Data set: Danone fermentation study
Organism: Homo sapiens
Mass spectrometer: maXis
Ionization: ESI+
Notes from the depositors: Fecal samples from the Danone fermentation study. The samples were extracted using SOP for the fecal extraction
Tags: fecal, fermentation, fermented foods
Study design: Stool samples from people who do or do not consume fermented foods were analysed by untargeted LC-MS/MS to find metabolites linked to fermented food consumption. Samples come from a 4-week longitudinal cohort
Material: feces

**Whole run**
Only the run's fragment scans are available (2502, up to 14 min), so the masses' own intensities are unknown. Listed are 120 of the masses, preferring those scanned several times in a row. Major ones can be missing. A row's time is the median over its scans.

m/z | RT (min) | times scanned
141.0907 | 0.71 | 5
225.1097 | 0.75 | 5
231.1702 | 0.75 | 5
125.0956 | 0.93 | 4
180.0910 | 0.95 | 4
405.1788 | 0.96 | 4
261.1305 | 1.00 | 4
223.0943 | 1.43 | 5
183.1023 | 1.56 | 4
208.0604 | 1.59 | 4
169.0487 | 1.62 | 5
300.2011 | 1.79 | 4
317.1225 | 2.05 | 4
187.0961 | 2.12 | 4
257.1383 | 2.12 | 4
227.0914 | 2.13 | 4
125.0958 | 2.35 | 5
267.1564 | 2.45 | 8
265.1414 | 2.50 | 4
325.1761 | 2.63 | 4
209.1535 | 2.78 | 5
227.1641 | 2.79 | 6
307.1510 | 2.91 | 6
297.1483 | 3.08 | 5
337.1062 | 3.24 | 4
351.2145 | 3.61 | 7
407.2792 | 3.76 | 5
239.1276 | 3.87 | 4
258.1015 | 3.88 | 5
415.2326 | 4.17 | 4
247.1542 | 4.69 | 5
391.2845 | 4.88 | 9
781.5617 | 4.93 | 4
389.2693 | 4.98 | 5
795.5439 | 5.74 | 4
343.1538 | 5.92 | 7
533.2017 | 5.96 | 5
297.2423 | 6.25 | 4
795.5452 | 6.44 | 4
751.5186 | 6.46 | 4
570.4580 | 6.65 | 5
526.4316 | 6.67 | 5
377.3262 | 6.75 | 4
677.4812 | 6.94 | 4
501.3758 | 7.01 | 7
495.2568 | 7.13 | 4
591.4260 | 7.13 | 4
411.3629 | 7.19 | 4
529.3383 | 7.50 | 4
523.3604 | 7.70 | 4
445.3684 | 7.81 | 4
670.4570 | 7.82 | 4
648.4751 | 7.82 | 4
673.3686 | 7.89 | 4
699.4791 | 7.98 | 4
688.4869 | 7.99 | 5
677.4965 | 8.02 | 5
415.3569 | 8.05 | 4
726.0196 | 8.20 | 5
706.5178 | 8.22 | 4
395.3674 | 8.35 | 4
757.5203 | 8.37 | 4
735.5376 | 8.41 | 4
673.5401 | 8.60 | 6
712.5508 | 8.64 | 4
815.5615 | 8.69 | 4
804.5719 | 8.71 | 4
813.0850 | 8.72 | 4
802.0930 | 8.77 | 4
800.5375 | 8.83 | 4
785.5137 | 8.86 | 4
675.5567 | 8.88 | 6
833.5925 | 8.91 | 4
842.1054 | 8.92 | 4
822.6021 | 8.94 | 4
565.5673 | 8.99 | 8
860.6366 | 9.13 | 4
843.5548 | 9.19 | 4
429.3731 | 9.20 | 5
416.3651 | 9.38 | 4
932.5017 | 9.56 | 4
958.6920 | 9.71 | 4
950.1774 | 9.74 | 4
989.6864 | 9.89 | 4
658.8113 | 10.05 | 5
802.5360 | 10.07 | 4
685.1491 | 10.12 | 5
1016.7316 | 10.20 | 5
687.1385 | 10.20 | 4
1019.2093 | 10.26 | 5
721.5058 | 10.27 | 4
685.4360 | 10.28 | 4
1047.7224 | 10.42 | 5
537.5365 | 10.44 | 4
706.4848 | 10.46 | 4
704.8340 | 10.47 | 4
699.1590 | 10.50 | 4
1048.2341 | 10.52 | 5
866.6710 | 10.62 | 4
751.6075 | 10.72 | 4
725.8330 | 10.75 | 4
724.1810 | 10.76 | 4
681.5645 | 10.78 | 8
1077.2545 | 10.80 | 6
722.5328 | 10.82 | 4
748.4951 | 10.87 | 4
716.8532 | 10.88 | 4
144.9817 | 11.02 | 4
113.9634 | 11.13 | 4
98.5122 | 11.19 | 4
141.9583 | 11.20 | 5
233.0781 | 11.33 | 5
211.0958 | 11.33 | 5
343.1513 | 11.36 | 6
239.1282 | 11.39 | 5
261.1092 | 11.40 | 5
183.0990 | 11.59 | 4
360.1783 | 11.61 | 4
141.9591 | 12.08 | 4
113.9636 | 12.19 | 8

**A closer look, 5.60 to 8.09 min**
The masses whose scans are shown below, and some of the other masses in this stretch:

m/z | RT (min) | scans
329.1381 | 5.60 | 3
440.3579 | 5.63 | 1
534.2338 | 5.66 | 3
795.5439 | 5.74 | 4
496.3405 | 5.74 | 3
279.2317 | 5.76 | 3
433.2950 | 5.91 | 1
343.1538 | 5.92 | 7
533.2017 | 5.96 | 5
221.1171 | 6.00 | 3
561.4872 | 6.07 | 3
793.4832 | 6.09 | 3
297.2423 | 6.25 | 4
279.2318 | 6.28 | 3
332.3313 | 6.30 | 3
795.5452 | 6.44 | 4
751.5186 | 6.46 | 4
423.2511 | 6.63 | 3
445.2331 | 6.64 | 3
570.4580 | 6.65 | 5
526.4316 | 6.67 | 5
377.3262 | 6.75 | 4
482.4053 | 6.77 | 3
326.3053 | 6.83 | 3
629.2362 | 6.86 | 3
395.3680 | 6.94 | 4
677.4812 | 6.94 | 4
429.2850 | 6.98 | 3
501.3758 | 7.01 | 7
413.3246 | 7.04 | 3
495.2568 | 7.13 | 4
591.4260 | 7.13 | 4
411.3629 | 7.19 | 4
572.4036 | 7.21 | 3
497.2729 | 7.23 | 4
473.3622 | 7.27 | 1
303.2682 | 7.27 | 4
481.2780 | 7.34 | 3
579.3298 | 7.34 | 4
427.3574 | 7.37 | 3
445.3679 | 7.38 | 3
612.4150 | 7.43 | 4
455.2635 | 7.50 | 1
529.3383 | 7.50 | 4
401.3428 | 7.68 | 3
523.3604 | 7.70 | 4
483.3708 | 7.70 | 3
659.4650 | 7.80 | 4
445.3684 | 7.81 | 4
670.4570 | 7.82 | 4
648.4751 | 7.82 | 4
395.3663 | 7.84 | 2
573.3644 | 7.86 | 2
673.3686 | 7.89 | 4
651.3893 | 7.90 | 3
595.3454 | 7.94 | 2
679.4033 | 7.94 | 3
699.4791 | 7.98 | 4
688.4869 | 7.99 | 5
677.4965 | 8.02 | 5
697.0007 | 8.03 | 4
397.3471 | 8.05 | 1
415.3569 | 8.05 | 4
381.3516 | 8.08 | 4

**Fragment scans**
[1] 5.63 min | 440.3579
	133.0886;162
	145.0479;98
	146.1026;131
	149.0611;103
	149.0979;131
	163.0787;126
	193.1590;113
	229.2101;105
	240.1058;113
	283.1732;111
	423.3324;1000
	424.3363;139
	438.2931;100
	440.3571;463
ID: Tentative composition C22H50NO7+. This spectrum alone may not be enough to confirm it. (p = 0.71).
Candidates for C22H46O7 [M+NH4]+, with the chance of each: CCCCCCCCCCOCCOCCOCCOCCOCCOCCO 30%; CC(C)CCCCCCCOCCOCCOCCOCCOCCOCCO 3%; not listed 67%
Assigned peaks: 193.1590 C13H21O+; 423.3324 C22H47O7+; 440.3571 precursor

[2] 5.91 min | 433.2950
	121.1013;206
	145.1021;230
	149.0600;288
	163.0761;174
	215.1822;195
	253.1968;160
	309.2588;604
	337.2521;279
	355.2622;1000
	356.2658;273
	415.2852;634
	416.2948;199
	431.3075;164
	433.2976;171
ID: Low-mass fragments fit 121.1013 C9H13+.

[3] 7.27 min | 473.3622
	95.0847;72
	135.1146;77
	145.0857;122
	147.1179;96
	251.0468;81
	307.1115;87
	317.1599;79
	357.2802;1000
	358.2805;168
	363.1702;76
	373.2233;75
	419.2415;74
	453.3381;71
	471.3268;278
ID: Tentative composition C30H49O4+.

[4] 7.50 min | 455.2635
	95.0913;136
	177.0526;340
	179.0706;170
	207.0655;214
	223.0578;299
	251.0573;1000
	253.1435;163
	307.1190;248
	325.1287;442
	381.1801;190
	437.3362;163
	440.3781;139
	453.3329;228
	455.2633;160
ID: Tentative composition C24H39O8+. Some main peaks are unassigned, so the spectrum may be mixed.

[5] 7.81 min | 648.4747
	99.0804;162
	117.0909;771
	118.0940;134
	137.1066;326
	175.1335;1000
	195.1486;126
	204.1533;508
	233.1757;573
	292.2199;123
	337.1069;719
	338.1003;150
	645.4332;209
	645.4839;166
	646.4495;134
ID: Low-mass fragments fit 137.1066 C8H13N2+, 117.0909 C6H13O2+, 99.0804 C6H11O+.

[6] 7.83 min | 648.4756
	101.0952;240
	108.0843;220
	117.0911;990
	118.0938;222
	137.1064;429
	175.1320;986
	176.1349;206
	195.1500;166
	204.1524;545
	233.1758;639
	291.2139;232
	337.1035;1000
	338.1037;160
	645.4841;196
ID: Low-mass fragments fit 117.0911 C6H13O2+.

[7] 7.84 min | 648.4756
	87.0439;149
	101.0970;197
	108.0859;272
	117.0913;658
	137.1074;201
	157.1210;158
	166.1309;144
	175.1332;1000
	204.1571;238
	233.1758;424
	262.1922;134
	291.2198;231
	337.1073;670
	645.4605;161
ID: Low-mass fragments fit 137.1074 C8H13N2+, 117.0913 C6H13O2+, 87.0439 C4H7O2+.

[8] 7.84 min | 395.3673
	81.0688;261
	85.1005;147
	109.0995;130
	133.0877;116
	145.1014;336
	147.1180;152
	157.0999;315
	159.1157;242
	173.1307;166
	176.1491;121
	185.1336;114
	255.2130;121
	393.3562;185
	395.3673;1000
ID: Tentative composition C29H47+.

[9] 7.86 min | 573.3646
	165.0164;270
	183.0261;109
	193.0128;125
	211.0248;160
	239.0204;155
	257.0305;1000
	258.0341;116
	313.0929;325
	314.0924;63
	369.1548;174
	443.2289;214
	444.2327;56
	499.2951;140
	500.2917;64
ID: Formula candidates: C31H49N4O6+ 0.10.

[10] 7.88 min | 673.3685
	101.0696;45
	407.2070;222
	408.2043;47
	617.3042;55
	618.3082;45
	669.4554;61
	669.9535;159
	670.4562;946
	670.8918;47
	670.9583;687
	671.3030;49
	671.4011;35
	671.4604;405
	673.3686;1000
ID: Tentative composition C39H54NaO8+. Another ion of the same compound would help confirm this. Some main peaks are unassigned, so the spectrum may be mixed.

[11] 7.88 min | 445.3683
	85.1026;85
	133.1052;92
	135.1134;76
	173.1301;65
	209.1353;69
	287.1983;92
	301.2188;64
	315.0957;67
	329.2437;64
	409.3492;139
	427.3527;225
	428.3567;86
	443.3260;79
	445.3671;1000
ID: Composition C29H49O3+; not identified further. A better scan would help confirm this.

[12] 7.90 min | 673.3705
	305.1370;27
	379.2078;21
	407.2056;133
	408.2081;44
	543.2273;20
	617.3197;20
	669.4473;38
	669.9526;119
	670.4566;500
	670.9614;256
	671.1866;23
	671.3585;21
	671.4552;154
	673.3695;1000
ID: Tentative composition C39H54NaO8+. Another ion of the same compound would help confirm this.

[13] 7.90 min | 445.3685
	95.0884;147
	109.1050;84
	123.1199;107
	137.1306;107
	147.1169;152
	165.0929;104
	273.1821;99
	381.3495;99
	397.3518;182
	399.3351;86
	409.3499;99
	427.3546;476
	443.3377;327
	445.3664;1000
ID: Tentative composition C29H49O3+.

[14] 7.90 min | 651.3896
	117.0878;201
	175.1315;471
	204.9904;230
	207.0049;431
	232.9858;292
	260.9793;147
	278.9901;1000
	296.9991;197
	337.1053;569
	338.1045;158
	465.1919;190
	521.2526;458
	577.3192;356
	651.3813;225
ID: Tentative composition C39H55O8+. A better scan would help confirm this.

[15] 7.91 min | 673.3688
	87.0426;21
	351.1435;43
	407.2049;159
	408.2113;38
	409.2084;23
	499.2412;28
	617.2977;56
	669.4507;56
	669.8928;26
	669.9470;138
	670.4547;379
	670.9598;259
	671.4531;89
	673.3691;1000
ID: Tentative composition C39H54NaO8+. Another ion of the same compound would help confirm this.

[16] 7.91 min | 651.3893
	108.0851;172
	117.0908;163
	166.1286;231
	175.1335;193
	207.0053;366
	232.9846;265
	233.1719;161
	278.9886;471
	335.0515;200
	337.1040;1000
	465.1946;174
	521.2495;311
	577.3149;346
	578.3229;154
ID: Tentative composition C39H55O8+. A better scan would help confirm this.

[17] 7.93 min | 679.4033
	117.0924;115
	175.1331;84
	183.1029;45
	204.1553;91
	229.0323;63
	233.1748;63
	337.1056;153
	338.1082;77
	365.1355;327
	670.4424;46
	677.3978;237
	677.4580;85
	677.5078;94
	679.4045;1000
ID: Tentative composition C37H59O11+. A better scan would help confirm this.

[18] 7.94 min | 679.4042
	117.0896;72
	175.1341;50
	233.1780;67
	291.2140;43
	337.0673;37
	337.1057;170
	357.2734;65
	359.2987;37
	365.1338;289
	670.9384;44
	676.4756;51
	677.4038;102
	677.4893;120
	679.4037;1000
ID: Tentative composition C37H59O11+. A better scan would help confirm this.

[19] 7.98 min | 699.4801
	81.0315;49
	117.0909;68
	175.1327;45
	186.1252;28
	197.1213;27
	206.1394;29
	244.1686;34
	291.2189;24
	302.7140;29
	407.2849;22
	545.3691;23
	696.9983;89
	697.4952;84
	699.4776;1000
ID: Tentative composition C40H68NaO8+. Another ion of the same compound would help confirm this.

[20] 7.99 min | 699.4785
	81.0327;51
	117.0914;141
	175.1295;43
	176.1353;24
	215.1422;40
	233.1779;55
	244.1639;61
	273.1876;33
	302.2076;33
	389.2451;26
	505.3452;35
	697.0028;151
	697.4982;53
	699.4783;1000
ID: Tentative composition C40H68NaO8+. Another ion of the same compound would help confirm this.

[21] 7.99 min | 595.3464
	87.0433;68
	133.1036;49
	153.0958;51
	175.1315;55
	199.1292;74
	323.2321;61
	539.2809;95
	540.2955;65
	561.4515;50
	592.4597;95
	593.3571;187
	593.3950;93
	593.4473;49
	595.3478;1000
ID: Low-mass fragments fit 87.0433 C4H7O2+.

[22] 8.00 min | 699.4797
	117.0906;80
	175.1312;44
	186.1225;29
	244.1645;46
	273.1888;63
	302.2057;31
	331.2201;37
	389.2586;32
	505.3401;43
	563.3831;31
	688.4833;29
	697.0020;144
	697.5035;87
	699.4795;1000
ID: Tentative composition C40H68NaO8+. Another ion of the same compound would help confirm this.

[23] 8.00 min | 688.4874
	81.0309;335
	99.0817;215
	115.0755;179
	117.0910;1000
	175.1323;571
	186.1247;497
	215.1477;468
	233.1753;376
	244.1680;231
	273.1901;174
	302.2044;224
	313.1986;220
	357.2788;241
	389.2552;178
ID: Low-mass fragments fit 117.0910 C6H13O2+, 115.0755 C6H11O2+.

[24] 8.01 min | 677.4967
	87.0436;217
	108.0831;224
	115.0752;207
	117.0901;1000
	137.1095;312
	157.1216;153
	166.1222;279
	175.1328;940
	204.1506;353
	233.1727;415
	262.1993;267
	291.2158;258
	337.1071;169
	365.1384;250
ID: Tentative composition C40H69O8+. A better scan would help confirm this. (p = 0.82).
Assigned peaks: 87.0436 C4H7O2+; 115.0752 C6H11O2+; 117.0901 C6H13O2+; 157.1216 C9H17O2+; 175.1328 C9H19O3+; 204.1506 C14H20O+•; 291.2158 C15H31O5+

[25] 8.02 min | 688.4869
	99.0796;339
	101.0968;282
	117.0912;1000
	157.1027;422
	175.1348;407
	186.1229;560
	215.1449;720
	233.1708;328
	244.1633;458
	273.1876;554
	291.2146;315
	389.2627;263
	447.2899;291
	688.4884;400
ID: Low-mass fragments fit 117.0912 C6H13O2+.

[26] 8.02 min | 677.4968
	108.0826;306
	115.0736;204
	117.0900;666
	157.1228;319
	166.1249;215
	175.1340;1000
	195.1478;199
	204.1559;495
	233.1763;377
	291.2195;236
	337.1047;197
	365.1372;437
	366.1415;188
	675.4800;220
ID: Tentative composition C40H69O8+. A better scan would help confirm this.

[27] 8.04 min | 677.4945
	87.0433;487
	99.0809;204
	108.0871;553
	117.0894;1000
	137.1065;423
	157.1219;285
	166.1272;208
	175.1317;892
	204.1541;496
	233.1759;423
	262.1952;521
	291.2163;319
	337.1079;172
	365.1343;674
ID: Low-mass fragments fit 157.1219 C9H17O2+, 137.1065 C8H13N2+, 87.0433 C4H7O2+.

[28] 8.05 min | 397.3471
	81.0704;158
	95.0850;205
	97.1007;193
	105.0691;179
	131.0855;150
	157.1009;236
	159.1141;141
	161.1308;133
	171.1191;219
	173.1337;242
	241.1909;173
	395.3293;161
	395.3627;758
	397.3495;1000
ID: Low-mass fragments fit 157.1009 C12H13+, 131.0855 C10H11+, 105.0691 C8H9+, 97.1007 C7H13+, 95.0850 C7H11+.

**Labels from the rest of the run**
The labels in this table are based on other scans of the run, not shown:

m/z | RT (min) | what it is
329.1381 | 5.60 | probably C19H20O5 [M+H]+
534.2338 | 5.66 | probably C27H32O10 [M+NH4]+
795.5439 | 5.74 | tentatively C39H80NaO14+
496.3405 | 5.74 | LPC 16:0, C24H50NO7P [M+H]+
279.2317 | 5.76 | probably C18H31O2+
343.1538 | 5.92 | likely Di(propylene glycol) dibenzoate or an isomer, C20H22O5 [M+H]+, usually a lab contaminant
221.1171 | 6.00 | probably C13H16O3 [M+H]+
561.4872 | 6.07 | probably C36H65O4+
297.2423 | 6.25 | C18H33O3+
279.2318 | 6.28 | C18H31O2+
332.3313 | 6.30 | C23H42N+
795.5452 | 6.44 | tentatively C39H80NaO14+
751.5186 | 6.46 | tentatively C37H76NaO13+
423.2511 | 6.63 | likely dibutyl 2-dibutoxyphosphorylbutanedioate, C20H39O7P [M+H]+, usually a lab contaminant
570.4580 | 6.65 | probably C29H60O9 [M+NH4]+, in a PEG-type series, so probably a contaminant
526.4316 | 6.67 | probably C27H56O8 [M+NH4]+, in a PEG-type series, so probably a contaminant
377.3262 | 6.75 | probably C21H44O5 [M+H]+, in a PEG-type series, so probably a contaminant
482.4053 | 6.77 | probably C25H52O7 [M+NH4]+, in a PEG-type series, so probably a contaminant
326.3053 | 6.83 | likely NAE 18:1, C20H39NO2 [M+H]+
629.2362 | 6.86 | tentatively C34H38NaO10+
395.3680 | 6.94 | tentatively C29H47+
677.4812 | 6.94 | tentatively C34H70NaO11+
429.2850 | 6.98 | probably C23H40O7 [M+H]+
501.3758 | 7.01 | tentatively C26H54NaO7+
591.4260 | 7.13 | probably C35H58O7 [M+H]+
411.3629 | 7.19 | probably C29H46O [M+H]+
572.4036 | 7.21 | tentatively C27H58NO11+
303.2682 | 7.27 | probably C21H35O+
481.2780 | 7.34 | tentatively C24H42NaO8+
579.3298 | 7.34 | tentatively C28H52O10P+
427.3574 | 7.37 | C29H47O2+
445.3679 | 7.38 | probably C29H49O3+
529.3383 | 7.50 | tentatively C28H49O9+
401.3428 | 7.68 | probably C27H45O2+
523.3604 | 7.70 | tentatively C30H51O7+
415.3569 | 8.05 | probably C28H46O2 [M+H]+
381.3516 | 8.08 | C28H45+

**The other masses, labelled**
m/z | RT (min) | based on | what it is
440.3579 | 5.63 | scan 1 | tentatively C22H50NO7+
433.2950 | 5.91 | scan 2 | no label
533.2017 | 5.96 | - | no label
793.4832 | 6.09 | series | likely an ethoxylated polymer, in a series with steps of C2H4O
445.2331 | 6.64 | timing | probably [M+Na]+ of the molecule that gives 423.2511 (likely dibutyl 2-dibutoxyphosphorylbutanedioate), usually a lab contaminant
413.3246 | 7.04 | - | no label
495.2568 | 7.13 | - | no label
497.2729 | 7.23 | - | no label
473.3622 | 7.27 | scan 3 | tentatively C30H49O4+
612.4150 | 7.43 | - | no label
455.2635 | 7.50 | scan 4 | tentatively C24H39O8+ (the spectrum may be mixed)
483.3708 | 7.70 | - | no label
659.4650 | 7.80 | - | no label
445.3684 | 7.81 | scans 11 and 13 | probably C29H49O3+
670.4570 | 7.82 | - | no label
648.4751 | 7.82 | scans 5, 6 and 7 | no label
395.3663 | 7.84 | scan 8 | tentatively C29H47+
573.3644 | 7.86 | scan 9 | no label
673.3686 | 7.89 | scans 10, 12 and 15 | tentatively C39H54NaO8+ (the spectrum may be mixed)
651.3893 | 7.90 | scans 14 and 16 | tentatively C39H55O8+
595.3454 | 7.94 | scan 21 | no label
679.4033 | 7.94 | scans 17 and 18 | tentatively C37H59O11+
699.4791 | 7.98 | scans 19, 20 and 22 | tentatively C40H68NaO8+
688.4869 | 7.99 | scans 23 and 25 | no label
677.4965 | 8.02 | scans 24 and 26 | tentatively C40H69O8+
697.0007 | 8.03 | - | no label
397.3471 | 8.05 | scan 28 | no label

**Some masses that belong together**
- At 6.63 min, 2 masses probably come from one molecule, likely dibutyl 2-dibutoxyphosphorylbutanedioate (C20H39O7P), usually a lab contaminant: 423.2511 [M+H]+ and 445.2331 [M+Na]+.